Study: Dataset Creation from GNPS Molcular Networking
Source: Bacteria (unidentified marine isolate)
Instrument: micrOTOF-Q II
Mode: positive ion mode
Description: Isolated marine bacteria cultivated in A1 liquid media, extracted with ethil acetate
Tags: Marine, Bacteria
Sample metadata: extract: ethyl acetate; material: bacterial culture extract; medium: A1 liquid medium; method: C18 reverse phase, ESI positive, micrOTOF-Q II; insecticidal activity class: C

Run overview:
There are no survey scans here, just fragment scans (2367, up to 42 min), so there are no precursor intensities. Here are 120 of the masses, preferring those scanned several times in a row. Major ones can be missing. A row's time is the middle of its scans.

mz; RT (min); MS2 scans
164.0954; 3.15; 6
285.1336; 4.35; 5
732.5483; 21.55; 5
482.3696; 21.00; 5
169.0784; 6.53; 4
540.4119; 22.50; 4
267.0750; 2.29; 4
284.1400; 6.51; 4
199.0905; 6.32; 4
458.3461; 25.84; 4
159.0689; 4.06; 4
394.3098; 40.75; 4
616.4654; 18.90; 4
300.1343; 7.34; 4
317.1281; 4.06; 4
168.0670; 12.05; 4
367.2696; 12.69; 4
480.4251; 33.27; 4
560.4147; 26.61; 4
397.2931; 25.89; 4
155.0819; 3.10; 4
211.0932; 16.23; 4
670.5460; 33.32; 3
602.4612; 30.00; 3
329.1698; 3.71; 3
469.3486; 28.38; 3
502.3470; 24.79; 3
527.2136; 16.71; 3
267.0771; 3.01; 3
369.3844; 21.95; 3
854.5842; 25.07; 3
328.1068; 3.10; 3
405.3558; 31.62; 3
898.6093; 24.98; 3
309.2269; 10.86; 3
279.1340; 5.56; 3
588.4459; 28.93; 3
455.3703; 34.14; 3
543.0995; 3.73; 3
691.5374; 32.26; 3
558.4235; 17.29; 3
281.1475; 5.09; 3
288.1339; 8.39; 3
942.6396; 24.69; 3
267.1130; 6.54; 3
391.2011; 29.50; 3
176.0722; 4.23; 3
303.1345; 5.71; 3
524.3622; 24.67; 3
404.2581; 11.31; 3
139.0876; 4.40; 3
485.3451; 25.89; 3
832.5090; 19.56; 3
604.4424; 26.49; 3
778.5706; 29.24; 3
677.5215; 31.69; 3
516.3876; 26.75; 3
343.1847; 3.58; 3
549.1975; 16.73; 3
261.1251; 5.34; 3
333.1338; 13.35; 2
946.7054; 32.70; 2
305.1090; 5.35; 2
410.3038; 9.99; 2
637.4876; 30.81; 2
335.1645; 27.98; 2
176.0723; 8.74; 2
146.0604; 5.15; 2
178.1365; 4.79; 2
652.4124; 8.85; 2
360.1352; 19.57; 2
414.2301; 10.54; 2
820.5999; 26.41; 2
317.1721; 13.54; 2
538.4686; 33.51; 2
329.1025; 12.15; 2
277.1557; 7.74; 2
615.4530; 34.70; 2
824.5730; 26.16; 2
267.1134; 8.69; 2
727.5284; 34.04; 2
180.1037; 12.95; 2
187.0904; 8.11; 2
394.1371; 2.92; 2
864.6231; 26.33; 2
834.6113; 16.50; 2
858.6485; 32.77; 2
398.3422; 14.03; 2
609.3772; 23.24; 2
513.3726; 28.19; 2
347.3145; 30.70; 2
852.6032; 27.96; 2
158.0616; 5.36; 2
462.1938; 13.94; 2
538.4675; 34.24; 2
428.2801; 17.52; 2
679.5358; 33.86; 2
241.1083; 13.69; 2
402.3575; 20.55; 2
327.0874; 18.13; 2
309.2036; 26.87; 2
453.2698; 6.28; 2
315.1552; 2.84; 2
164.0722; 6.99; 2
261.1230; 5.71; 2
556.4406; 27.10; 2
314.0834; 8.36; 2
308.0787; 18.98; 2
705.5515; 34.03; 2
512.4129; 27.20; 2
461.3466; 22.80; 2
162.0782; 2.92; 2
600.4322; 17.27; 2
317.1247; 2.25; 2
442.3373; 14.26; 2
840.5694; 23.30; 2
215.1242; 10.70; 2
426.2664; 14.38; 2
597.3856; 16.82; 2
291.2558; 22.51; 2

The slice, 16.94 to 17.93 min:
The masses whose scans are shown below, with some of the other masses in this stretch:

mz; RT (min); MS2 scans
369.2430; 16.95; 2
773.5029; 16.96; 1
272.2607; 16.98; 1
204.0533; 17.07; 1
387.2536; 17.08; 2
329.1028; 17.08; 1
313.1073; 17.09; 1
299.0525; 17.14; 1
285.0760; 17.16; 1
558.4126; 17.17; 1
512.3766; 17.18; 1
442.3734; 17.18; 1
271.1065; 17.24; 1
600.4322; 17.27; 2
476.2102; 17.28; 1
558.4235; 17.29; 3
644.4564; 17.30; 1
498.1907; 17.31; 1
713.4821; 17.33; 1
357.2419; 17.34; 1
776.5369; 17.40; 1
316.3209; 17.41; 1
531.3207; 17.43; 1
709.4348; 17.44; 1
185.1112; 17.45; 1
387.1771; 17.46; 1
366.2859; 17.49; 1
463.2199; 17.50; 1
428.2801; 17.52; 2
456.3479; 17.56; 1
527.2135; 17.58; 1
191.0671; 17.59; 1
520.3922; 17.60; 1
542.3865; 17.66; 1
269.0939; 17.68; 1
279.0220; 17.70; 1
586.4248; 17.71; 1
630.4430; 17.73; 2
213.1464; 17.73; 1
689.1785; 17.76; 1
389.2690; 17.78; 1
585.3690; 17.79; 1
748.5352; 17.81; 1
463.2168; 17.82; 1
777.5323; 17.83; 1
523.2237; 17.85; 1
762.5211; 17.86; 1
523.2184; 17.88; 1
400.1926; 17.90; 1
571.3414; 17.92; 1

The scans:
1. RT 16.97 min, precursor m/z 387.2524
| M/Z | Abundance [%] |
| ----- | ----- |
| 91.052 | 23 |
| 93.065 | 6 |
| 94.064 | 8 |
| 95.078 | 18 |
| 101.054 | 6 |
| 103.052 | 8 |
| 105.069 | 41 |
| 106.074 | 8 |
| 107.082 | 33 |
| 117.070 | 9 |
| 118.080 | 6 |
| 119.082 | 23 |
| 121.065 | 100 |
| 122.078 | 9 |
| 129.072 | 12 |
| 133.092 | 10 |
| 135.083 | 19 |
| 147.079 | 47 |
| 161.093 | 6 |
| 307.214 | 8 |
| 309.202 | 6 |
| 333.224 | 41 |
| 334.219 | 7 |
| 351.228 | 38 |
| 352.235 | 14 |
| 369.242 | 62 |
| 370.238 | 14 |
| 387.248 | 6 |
Ion formula C24H35O4+; adduct and structure open. Confidence 0.99.
Assigned peaks:
- 91.052 C7H7+
- 103.052 C8H7+
- 105.069 C8H9+
- 117.070 C9H9+
- 121.065 C8H9O+
- 147.079 C10H11O+
- 309.202 C18H29O4+ loss of C6H6
- 351.228 C24H31O2+ loss of 2 H2O
- 369.242 C24H33O3+ loss of H2O
- 387.248 precursor

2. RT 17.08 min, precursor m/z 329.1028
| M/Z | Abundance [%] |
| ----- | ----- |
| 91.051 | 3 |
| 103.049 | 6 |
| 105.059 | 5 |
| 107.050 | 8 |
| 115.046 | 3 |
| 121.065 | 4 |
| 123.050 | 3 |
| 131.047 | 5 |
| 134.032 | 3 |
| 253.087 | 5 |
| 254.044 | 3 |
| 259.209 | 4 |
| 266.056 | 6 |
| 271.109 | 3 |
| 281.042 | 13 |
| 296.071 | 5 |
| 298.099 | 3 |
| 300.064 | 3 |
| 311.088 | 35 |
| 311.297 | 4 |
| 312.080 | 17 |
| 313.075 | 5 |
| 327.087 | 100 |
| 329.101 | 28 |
Likely formula C18H16O6 ([M+H]+, ion C18H17O6+).

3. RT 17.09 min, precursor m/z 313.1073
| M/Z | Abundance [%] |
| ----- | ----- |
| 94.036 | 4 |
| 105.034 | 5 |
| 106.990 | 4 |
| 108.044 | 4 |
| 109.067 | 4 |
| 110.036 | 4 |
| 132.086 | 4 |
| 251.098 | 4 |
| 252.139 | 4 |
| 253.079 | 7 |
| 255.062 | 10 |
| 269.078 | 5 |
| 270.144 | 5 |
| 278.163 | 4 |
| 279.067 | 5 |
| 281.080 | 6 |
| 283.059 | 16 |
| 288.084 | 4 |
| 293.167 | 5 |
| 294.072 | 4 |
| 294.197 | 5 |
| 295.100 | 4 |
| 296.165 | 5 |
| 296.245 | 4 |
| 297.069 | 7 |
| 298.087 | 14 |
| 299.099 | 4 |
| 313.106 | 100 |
Likely formula C18H16O5 ([M+H]+, ion C18H17O5+).

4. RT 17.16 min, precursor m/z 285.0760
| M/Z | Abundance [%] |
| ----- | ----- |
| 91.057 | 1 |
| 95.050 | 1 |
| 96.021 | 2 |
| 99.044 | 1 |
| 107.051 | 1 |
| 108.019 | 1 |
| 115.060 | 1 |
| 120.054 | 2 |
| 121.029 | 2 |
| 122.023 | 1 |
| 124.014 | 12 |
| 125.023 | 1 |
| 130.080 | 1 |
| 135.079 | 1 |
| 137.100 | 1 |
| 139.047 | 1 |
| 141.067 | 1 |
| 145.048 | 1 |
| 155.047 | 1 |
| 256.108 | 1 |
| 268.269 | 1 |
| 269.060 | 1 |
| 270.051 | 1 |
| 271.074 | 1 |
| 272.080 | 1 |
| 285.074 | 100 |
Likely formula C16H12O5 ([M+H]+, ion C16H13O5+). Confidence 0.85. Class: Flavonoids.
Ranked candidates for C16H12O5 [M+H]+:
- Genkwanin, COc1cc(O)c2c(=O)cc(-c3ccc(O)cc3)oc2c1: 0.17
- 4',7-Dihydroxy-6-methoxyflavone, COc1cc2c(=O)cc(-c3ccc(O)cc3)oc2cc1O: 0.10
- 6-hydroxy-2-(4-hydroxyphenyl)-7-methoxychromen-4-one, COc1cc2oc(-c3ccc(O)cc3)cc(=O)c2cc1O: 0.07
- Thevetiaflavone, COc1cc(O)cc2oc(-c3ccc(O)cc3)cc(=O)c12: 0.05
- none of these: 0.61
Assigned peaks:
- 95.050 C6H7O+
- 99.044 C5H7O2+
- 121.029 C7H5O2+
- 125.023 C6H5O3+
- 141.067 C11H9+
- 155.047 C11H7O+
- 285.074 precursor

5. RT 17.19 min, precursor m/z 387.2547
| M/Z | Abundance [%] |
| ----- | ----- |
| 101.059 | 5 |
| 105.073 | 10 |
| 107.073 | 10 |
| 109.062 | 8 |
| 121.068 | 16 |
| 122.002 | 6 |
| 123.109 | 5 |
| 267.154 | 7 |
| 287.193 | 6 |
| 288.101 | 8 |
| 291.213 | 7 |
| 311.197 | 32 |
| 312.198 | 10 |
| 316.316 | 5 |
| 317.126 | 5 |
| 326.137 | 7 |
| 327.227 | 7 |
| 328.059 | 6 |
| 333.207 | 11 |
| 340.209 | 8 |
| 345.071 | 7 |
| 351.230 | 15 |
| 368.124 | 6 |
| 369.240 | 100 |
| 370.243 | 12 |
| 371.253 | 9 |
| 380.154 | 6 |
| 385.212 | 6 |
Losses from the precursor: H2O to 369.240, 2 H2O to 351.230.

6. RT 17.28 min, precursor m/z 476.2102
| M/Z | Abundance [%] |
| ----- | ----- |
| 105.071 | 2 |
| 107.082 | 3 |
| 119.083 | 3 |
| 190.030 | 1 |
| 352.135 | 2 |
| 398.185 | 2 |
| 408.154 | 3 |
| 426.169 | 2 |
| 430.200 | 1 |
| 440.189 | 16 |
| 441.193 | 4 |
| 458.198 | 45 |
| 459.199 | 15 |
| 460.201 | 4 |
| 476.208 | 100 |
Losses from the precursor: H2O to 458.198, 2 H2O to 440.189.

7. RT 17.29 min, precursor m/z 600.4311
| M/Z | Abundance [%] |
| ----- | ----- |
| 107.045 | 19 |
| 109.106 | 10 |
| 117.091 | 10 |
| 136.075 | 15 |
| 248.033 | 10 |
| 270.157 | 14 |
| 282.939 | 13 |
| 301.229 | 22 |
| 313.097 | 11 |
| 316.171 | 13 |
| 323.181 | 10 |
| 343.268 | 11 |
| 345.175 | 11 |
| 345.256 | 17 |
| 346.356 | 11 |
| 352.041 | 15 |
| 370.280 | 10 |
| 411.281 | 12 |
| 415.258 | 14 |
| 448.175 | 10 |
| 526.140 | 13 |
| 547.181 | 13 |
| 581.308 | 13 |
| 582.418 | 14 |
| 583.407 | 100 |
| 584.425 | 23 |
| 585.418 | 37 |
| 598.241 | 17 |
Losses from the precursor: H2O to 582.418. Tentative formulas, best first: C35H58N3O5+ 0.33.

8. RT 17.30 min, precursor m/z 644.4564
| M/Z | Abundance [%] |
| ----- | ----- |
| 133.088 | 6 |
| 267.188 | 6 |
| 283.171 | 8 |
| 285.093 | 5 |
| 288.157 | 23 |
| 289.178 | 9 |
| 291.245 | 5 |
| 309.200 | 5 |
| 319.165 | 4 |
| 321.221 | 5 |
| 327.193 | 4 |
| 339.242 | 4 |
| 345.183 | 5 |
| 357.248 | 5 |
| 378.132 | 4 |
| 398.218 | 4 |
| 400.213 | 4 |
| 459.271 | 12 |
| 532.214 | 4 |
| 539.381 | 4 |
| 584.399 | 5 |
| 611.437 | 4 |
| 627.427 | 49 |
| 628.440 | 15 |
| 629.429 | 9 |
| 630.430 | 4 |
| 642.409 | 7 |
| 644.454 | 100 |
Losses from the precursor: NH3 to 627.427. Tentative formulas, best first: C37H62N3O6+ 0.10.

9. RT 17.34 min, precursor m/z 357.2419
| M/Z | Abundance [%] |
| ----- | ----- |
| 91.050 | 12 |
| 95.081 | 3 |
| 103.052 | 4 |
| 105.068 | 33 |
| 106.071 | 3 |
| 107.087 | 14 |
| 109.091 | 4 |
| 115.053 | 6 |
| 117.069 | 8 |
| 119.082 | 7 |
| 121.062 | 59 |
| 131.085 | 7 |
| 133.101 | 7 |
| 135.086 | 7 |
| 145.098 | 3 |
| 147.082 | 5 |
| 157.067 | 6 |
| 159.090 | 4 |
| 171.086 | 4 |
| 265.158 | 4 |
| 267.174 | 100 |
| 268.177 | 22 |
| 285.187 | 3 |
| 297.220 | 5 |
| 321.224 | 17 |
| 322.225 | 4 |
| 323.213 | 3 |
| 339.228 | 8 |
Ion formula C23H33O3+; adduct and structure open. Confidence 0.92.
Assigned peaks:
- 105.068 C8H9+
- 107.087 C8H11+
- 115.053 C9H7+
- 117.069 C9H9+
- 121.062 C8H9O+
- 131.085 C10H11+
- 133.101 C10H13+
- 267.174 C19H23O+ loss of C4H10O2
- 297.220 C21H29O+ loss of C2H4O2
- 321.224 C23H29O+ loss of 2 H2O
- 339.228 C23H31O2+ loss of H2O

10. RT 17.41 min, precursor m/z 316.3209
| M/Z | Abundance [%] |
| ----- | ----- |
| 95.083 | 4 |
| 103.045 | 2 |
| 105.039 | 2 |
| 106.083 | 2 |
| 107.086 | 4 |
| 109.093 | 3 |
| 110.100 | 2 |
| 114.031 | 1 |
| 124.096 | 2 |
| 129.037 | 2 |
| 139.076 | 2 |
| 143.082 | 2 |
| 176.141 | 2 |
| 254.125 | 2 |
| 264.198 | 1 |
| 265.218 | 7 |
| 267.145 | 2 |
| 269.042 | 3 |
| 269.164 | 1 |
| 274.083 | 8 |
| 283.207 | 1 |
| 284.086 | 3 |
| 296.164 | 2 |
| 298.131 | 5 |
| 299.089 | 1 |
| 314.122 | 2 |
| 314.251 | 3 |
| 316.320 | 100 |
Low-mass fragments fit 107.086 C8H11+.

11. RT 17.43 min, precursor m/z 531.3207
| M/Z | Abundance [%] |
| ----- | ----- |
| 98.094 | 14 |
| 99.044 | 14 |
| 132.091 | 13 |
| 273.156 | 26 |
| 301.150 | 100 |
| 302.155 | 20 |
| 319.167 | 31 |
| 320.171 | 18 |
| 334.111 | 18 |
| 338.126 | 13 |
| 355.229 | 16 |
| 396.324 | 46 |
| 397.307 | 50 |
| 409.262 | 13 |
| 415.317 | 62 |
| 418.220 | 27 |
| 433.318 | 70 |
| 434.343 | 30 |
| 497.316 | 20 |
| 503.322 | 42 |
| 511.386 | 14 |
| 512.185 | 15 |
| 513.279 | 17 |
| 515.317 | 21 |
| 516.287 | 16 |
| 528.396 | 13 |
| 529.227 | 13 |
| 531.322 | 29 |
Losses from the precursor: CO to 503.322. Tentative formulas, best first: C28H43N4O6+ 0.11.

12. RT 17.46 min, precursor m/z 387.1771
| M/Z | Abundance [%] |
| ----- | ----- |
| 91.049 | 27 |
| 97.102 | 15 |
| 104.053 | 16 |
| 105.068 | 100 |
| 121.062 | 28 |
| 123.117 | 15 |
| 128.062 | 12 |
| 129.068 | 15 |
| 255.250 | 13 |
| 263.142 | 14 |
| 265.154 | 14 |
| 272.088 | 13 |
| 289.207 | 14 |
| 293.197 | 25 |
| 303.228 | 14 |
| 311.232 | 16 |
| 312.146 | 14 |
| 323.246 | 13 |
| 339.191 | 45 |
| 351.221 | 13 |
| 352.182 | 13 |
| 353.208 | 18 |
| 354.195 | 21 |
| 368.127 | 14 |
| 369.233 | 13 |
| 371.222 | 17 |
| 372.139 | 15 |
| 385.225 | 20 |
[M+H]+ of C22H26O6, probably Cc1ccc(C2OC3COC(c4ccc(C)cc4)OC3C(C(O)CO)O2)cc1. Some main peaks are unassigned, so the spectrum may be mixed.

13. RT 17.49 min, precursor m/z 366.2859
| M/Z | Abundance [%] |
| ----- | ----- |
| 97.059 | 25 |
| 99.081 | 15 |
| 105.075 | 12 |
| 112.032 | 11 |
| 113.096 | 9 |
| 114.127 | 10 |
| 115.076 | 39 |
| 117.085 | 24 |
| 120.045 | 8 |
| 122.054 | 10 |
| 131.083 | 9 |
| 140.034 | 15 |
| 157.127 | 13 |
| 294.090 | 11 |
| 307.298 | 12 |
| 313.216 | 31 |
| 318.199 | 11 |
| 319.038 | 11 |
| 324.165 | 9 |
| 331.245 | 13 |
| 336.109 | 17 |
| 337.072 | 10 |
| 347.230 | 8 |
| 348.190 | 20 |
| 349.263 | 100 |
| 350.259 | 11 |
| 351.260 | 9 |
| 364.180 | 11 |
Losses from the precursor: H2O + NH3 to 331.245. Low-mass fragments fit 114.127 C7H16N+.

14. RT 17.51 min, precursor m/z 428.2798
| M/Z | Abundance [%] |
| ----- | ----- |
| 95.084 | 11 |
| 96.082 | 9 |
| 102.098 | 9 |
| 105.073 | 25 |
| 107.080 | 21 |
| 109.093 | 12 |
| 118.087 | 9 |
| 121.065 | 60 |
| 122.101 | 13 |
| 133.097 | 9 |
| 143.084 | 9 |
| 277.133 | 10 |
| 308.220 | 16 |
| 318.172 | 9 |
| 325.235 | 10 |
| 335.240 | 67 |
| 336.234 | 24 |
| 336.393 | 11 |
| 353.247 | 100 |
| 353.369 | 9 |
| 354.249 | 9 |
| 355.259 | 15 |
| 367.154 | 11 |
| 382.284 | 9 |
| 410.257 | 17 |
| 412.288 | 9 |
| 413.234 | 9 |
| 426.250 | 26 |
Losses from the precursor: C2H5NO2 to 353.247. Low-mass fragments fit 118.087 C5H12NO2+, 96.082 C6H10N+. Tentative formulas, best first: C26H38NO4+ 0.29.

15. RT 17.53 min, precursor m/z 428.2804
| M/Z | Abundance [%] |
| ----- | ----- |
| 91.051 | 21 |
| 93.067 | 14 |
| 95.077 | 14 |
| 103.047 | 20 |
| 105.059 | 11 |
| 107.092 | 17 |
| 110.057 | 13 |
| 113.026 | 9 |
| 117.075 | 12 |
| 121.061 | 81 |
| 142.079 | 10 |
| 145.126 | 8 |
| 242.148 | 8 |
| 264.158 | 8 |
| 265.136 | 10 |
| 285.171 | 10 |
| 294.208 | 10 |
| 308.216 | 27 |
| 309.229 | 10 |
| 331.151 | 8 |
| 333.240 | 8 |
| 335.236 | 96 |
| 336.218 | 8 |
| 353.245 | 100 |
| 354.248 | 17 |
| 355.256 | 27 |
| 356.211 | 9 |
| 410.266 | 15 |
Losses from the precursor: H2O to 410.266, C2H5NO2 to 353.245.

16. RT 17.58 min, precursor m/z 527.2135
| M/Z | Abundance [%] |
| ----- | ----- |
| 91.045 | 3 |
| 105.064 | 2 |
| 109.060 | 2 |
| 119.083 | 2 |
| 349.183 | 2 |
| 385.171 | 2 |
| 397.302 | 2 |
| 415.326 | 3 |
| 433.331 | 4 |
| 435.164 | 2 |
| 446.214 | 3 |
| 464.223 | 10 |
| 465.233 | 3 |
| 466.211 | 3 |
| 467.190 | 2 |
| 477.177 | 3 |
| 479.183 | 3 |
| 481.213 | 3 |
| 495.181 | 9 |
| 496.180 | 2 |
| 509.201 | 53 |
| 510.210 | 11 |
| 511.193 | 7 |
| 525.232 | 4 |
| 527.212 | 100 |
Losses from the precursor: H2O to 509.201, CH4O to 495.181. Tentative formulas, best first: C31H31N2O6+ 0.08.

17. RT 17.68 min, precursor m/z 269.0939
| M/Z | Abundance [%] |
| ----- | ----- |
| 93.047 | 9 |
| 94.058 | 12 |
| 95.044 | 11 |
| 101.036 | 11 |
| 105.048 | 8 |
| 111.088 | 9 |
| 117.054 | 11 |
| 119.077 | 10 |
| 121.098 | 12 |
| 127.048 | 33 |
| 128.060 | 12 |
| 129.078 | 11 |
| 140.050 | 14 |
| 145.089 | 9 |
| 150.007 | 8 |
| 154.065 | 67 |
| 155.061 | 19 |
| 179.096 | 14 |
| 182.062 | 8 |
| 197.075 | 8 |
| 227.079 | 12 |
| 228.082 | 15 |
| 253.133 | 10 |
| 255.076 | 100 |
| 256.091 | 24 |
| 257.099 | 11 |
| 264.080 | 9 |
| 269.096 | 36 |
Losses from the precursor: C5H7NO3 to 140.050. Tentative formulas, best first: C15H13N2O3+ 0.26; C12H17N2O3S+ 0.13.

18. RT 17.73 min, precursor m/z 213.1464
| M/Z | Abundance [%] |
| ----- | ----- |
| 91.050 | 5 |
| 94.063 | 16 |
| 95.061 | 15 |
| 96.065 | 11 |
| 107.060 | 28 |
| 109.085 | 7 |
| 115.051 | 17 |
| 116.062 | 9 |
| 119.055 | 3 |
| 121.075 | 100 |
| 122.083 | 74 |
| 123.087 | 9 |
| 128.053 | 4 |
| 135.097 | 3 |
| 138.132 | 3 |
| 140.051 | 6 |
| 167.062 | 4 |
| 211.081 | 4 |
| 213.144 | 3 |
Losses from the precursor: C3H9NO2 to 122.083.

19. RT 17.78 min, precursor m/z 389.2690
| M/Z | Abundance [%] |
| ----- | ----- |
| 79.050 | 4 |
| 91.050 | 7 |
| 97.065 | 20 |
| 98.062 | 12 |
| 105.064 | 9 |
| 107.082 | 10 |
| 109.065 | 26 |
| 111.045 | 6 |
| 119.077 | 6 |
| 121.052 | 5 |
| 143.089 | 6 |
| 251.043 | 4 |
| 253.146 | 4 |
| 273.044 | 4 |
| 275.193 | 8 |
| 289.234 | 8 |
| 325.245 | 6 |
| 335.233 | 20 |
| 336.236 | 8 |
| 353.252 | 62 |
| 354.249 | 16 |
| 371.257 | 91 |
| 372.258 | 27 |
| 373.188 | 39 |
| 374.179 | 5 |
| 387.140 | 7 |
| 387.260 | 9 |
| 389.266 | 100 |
Likely formula C24H36O4 ([M+H]+, ion C24H37O4+).

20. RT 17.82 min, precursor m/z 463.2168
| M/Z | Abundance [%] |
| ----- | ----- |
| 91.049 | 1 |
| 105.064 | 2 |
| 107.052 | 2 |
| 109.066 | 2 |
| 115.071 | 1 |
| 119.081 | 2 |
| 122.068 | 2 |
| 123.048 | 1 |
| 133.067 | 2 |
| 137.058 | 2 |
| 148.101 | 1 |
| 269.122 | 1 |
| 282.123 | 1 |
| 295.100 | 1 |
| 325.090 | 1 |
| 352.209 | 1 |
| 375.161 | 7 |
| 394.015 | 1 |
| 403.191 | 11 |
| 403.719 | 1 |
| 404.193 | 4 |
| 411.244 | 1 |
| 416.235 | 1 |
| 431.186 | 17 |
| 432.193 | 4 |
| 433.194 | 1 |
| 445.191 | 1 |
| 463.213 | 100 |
Losses from the precursor: CH4O to 431.186, C2H4O2 to 403.191.

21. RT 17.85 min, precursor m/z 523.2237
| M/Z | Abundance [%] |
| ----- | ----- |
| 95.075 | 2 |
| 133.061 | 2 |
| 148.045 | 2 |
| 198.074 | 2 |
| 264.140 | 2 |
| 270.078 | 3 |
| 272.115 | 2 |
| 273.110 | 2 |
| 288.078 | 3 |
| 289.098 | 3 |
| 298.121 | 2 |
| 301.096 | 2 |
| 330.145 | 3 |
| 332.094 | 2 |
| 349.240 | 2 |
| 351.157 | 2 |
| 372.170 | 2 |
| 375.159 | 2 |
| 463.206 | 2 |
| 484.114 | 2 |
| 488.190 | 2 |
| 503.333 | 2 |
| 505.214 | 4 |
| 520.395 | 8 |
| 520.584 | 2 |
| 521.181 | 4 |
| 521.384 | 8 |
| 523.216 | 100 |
Losses from the precursor: H2O to 505.214.

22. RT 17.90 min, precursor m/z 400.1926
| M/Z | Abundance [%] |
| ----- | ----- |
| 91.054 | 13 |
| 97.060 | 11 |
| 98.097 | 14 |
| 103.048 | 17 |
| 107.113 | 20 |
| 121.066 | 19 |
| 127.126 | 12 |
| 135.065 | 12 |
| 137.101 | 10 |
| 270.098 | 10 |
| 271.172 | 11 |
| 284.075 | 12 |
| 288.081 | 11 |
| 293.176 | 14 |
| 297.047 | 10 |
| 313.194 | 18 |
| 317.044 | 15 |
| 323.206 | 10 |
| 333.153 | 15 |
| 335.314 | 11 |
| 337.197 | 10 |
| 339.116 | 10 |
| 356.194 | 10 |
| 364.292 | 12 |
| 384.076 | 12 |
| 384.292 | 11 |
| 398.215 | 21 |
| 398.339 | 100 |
Low-mass fragments fit 103.048 C3H7N2O2+, 98.097 C6H12N+.

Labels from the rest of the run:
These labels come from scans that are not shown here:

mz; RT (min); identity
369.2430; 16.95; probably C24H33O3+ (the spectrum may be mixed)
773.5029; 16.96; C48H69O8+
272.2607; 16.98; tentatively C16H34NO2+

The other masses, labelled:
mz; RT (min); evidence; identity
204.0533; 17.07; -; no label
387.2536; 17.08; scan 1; C24H35O4+
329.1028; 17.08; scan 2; probably C18H16O6 [M+H]+
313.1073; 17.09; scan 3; probably C18H16O5 [M+H]+
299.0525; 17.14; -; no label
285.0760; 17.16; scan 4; probably C16H12O5 [M+H]+
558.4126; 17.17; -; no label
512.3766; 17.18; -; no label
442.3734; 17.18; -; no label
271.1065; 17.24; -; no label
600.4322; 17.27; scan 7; no label
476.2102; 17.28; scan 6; no label
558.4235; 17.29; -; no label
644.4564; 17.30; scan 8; no label
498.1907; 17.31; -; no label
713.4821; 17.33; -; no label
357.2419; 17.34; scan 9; C23H33O3+
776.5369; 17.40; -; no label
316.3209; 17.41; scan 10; no label
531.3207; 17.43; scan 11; no label
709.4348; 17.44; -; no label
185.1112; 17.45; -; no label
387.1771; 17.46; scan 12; likely Cc1ccc(C2OC3COC(c4ccc(C)cc4)OC3C(C(O)CO)O2)cc1, C22H26O6 [M+H]+ (the spectrum may be mixed)
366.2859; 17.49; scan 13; no label
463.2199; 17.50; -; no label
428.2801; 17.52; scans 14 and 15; no label
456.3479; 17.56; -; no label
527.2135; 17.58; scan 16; no label
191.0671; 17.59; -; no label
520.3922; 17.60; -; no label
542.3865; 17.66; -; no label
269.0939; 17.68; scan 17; no label
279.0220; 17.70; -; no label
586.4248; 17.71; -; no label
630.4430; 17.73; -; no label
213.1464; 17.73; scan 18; no label
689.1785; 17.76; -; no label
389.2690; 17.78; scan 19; probably C24H36O4 [M+H]+
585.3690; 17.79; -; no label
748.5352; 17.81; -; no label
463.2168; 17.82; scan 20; no label
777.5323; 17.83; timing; probably [2M+H]+ of the molecule that gives 389.2690 (C24H36O4)
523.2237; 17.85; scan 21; no label
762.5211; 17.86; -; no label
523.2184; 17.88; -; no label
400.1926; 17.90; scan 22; no label
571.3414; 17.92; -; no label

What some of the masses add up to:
- At 17.78 min, 2 masses probably come from one molecule, C24H36O4: 389.2690 [M+H]+ and 777.5323 [2M+H]+.